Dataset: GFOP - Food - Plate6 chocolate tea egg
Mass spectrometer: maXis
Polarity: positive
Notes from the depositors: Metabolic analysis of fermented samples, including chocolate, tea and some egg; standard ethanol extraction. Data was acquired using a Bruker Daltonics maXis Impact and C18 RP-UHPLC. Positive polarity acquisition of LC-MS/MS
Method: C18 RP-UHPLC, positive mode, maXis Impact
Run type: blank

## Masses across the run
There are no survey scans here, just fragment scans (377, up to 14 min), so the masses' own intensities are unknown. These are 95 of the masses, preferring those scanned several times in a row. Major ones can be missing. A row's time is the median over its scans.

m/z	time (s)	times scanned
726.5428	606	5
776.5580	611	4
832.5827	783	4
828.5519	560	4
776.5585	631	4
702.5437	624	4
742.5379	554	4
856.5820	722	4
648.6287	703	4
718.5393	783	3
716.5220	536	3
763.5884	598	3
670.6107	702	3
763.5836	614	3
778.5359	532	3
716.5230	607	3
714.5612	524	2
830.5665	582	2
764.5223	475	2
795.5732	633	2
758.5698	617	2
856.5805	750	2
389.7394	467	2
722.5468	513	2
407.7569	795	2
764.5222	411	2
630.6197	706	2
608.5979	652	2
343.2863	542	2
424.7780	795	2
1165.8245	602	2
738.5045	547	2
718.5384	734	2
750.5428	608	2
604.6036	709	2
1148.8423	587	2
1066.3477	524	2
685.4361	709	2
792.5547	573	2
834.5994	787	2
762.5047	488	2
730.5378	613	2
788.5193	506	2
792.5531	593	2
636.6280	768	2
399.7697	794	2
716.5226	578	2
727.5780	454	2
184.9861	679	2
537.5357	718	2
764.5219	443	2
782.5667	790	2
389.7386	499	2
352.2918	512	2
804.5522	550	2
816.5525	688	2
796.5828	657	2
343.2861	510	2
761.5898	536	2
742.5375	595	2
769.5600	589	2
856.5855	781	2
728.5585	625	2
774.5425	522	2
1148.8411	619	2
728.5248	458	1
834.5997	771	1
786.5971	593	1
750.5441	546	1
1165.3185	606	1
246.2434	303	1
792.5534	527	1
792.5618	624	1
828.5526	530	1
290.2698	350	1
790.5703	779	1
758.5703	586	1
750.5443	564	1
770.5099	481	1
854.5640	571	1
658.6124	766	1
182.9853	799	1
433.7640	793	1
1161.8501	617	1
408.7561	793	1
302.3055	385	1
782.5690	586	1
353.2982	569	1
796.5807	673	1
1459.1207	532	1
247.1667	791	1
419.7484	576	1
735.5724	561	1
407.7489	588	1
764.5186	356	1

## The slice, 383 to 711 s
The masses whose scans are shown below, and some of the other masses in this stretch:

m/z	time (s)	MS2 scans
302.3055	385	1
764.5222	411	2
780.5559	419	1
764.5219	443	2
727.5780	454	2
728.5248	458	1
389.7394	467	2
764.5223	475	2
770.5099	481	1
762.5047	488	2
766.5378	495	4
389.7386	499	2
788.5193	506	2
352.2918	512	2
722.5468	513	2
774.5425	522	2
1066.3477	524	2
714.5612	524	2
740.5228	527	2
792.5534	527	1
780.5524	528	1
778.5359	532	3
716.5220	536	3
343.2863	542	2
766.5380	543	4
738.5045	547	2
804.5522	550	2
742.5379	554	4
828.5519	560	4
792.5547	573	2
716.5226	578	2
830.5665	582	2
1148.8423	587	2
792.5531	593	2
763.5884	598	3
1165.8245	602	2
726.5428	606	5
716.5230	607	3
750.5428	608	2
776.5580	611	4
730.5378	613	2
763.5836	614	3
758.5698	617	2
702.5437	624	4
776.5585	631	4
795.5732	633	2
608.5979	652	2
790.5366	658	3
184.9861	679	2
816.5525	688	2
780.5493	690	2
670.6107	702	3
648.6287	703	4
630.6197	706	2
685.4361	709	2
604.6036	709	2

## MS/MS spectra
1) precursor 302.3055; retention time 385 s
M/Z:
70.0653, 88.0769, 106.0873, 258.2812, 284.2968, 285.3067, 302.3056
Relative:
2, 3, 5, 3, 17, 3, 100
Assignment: Ion formula C18H40NO2+; adduct and structure open.
Assigned peaks:
m/z 258.2812 C16H36NO+ (loss of C2H4O)
m/z 284.2968 C18H38NO+ (loss of H2O)
m/z 302.3056 C18H40NO2+ precursor

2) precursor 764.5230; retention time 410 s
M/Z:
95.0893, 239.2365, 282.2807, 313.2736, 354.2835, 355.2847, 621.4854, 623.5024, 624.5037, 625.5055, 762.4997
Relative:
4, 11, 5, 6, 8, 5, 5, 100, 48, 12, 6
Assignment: Lipid: PE 38:6 (C43H74NO8P, [M+H]+).
Assigned peaks:
m/z 239.2365 C16H31O+
m/z 282.2807 C18H36NO+
m/z 313.2736 C19H37O3+
m/z 355.2847 C21H39O4+

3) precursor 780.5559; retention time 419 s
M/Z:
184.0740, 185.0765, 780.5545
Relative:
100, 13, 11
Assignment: C44H79NO8P+; most likely C44H78NO8P as [M+H]+. No structure assigned. Likely class: Glycerophospholipids.

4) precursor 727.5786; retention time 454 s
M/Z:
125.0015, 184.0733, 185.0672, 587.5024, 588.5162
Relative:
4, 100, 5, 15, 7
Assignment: SM 36:3;O2, C41H79N2O6P, [M+H]+; sphingomyelin by its class-specific fragments.

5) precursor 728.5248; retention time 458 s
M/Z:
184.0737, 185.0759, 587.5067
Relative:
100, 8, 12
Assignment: Best ion formula, uncertain: C40H75NO8P+.
Assigned peaks:
m/z 587.5067 C38H67O4+

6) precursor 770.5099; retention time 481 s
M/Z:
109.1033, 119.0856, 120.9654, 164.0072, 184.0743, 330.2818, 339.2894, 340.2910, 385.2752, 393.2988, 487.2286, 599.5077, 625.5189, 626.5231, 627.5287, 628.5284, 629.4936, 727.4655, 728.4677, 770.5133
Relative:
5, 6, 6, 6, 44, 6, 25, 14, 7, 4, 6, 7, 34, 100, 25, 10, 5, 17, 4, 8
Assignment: Best ion formula, uncertain: C45H73NO7P+.
Assigned peaks:
m/z 119.0856 C9H11+
m/z 330.2818 C22H36NO+
m/z 339.2894 C21H39O3+
m/z 385.2752 C25H37O3+
m/z 393.2988 C24H41O4+
m/z 487.2286 C27H36O6P+
m/z 625.5189 C41H69O4+
m/z 629.4936 C43H65O3+
m/z 770.5133 C45H73NO7P+ precursor

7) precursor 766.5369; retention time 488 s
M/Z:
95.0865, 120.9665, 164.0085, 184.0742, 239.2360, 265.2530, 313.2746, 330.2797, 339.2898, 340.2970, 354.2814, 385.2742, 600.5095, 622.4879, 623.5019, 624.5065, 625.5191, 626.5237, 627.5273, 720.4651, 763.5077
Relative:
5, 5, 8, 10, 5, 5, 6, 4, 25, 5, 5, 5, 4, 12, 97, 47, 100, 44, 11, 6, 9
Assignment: Ion formula C43H77NO8P+; adduct and structure open.
Assigned peaks:
m/z 95.0865 C7H11+
m/z 239.2360 C16H31O+
m/z 265.2530 C18H33O+
m/z 313.2746 C19H37O3+
m/z 330.2797 C22H36NO+
m/z 339.2898 C21H39O3+
m/z 354.2814 C24H36NO+
m/z 600.5095 C35H71NO4P+

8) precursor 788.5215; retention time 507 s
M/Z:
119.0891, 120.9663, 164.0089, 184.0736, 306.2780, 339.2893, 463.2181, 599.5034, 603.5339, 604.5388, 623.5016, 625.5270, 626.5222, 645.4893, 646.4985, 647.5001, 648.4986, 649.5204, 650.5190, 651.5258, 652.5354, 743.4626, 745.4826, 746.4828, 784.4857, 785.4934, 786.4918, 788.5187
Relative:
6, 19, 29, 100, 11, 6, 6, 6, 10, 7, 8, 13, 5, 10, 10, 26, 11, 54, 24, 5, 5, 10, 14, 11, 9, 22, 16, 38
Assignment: Best ion formula, uncertain: C43H76NNaO8P+.
Assigned peaks:
m/z 164.0089 C2H8NNaO4P+
m/z 650.5190 C42H68NO4+
m/z 652.5354 C42H70NO4+
m/z 743.4626 C41H69NaO8P+ (loss of C2H7N)
m/z 745.4826 C41H71NaO8P+ (loss of C2H5N)
m/z 746.4828 C41H72NaO8P+•
m/z 788.5187 C43H76NNaO8P+ precursor

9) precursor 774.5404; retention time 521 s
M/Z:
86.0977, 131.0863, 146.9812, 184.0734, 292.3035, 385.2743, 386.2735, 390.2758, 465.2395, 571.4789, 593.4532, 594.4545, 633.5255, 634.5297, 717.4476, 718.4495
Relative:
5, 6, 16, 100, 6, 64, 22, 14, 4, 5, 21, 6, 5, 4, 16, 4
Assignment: Ion formula C45H77NO7P+; adduct and structure open.
Assigned peaks:
m/z 86.0977 C5H12N+
m/z 131.0863 C10H11+
m/z 390.2758 C20H41NO4P+
m/z 465.2395 C25H38O6P+
m/z 633.5255 C43H69O3+

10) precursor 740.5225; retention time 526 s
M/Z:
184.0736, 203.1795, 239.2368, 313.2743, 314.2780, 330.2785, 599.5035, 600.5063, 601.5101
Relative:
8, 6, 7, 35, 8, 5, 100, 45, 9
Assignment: Ion formula C41H75NO8P+; adduct and structure open.
Assigned peaks:
m/z 203.1795 C15H23+
m/z 239.2368 C16H31O+
m/z 313.2743 C19H37O3+
m/z 330.2785 C22H36NO+
m/z 599.5035 C39H67O4+

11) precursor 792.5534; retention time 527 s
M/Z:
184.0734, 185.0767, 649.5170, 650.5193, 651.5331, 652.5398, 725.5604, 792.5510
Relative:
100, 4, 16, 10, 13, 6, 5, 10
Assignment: Ion formula C45H79NO8P+; adduct and structure open.

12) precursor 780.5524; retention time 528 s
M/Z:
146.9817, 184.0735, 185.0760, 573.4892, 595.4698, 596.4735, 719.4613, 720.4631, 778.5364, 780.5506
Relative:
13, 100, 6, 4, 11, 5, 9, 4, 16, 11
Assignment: C44H79NO8P+; most likely C44H78NO8P as [M+H]+. No structure assigned.
Assigned peaks:
m/z 573.4892 C37H65O4+
m/z 780.5506 C44H79NO8P+ precursor

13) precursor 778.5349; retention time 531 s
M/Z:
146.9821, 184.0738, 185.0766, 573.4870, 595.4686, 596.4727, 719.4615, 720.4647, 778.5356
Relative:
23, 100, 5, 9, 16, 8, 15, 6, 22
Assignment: [M+H]+ of PC 36:6, C44H76NO8P.
Assigned peaks:
m/z 573.4870 C37H65O4+
m/z 719.4615 C41H68O8P+ (loss of C3H9N)
m/z 778.5356 C44H77NO8P+ precursor

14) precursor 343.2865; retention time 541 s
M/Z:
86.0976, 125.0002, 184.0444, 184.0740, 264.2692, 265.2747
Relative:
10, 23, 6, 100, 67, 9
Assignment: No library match. Candidate ion formulas, none certain: C21H35N4+ 0.35. Low-mass fragments fit 86.0976 C5H12N+.

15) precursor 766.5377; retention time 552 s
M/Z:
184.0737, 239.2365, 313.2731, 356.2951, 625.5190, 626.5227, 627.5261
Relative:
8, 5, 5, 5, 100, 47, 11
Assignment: Ion formula C43H77NO8P+; adduct and structure open.

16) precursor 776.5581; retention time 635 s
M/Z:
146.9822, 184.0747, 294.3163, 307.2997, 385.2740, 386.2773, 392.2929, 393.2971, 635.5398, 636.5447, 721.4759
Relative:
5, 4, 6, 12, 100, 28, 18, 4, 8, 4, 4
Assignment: C45H79NO7P+; most likely C45H78NO7P as [M+H]+. No structure assigned.
Assigned peaks:
m/z 294.3163 C20H40N+
m/z 307.2997 C21H39O+

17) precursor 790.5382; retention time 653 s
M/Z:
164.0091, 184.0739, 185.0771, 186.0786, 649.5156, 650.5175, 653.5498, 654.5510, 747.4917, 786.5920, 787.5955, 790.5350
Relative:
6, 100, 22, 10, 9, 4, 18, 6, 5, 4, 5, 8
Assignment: Best ion formula, uncertain: C45H77NO8P+. Likely class: Glycerophospholipids.
Assigned peaks:
m/z 653.5498 C43H73O4+
m/z 790.5350 C45H77NO8P+ precursor

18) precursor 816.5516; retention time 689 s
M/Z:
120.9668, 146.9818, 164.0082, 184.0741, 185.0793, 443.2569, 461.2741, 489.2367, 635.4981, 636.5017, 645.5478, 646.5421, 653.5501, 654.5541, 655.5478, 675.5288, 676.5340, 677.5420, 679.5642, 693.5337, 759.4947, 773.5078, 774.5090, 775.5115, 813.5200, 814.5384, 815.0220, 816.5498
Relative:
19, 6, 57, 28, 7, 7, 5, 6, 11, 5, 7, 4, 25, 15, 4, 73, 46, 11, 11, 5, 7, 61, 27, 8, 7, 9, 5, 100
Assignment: Best ion formula, uncertain: C45H80NNaO8P+.
Assigned peaks:
m/z 146.9818 C2H5NaO4P+
m/z 164.0082 C2H8NNaO4P+
m/z 489.2367 C25H39NaO6P+
m/z 676.5340 C44H70NO4+
m/z 679.5642 C43H76NaO4+
m/z 759.4947 C42H73NaO8P+ (loss of C3H7N)
m/z 773.5078 C43H75NaO8P+ (loss of C2H5N)
m/z 816.5498 C45H80NNaO8P+ precursor

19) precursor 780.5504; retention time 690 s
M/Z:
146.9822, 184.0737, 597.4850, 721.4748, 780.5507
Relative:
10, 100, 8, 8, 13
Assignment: Best ion formula, uncertain: C42H80NNaO8P+. Likely class: Glycerophospholipids.
Assigned peaks:
m/z 146.9822 C2H5NaO4P+
m/z 721.4748 C39H71NaO8P+ (loss of C3H9N)
m/z 780.5507 C42H80NNaO8P+ precursor

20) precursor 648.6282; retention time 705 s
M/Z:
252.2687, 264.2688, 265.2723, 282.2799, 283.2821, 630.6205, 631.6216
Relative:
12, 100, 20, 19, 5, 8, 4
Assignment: The fragments point to ceramide: Cer 18:1;O2/24:1, C42H81NO3, [M+H]+.
Assigned peaks:
m/z 252.2687 C17H34N+
m/z 264.2688 C18H34N+
m/z 282.2799 C18H36NO+
m/z 630.6205 C42H80NO2+ (loss of H2O)

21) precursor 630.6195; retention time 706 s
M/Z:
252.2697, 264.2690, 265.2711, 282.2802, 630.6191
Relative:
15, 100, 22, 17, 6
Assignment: Elutes with scan 20, and together they fit one molecule, C42H81NO3, as [M+H]+ there and [M+H-H2O]+ here. Level 3: Cer 18:1;O2/24:1 | C42H81NO3 | [M+H-H2O]+.
Assigned peaks:
m/z 252.2697 C17H34N+
m/z 264.2690 C18H34N+
m/z 282.2802 C18H36NO+
m/z 630.6191 C42H80NO2+ precursor

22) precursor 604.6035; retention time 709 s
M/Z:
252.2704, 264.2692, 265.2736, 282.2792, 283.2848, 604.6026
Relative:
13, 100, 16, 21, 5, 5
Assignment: Fragments are those of a ceramide. Mass fits Cer 18:1;O2/22:0, C40H79NO3, as [M+H-H2O]+.
Assigned peaks:
m/z 252.2704 C17H34N+
m/z 264.2692 C18H34N+
m/z 282.2792 C18H36NO+
m/z 604.6026 C40H78NO2+ precursor

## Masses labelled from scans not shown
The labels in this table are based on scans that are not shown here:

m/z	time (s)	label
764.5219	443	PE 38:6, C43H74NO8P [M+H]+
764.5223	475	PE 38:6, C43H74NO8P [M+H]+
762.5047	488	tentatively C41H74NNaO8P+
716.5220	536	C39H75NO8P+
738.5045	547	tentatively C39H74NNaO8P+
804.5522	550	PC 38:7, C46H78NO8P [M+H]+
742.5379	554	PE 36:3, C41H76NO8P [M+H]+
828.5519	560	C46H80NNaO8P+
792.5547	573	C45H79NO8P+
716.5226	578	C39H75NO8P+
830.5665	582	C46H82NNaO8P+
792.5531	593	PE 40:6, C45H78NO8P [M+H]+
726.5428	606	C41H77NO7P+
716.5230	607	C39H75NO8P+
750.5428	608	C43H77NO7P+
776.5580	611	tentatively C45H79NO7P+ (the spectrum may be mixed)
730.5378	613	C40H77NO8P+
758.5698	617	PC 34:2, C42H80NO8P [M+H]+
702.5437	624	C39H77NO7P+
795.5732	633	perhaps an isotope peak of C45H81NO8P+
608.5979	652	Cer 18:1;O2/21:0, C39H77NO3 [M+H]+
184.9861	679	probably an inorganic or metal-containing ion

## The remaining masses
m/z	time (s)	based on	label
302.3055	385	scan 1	C18H40NO2+
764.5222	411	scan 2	PE 38:6, C43H74NO8P [M+H]+
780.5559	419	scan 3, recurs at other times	probably C44H78NO8P [M+H]+ (perhaps background, or a peak's tail)
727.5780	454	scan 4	SM 36:3;O2, C41H79N2O6P [M+H]+
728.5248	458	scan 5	tentatively C40H75NO8P+
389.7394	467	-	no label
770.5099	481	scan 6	tentatively C45H73NO7P+
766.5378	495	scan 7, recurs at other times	C43H77NO8P+ (perhaps background, or a peak's tail)
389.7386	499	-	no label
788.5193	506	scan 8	tentatively C43H76NNaO8P+
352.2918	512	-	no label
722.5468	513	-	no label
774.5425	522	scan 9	C45H77NO7P+
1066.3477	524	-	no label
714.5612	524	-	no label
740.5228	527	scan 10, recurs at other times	C41H75NO8P+ (perhaps background, or a peak's tail)
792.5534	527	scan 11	C45H79NO8P+
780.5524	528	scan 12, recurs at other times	probably C44H78NO8P [M+H]+ (perhaps background, or a peak's tail)
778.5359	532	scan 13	PC 36:6, C44H76NO8P [M+H]+
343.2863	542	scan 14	no label
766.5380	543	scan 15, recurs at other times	probably C43H77NO8P+ (perhaps background, or a peak's tail)
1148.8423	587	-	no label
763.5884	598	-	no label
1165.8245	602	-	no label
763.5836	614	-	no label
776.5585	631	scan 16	probably C45H78NO7P [M+H]+
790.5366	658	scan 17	tentatively C45H77NO8P+
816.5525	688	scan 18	tentatively C45H80NNaO8P+
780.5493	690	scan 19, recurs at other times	tentatively C42H80NNaO8P+ (perhaps background, or a peak's tail)
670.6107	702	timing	probably [M+Na]+ of the molecule that gives 648.6287 (Cer 18:1;O2/24:1)
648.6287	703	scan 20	Cer 18:1;O2/24:1, C42H81NO3 [M+H]+
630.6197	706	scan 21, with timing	probably [M+H-H2O]+ of the molecule that gives 648.6287 (Cer 18:1;O2/24:1)
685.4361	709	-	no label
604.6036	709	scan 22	Cer 18:1;O2/22:0, C40H79NO3 [M+H-H2O]+

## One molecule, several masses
- At 703 s, 3 masses probably come from one molecule, Cer 18:1;O2/24:1 (C42H81NO3): 648.6287 [M+H]+, 670.6107 [M+Na]+ and 630.6197 [M+H-H2O]+.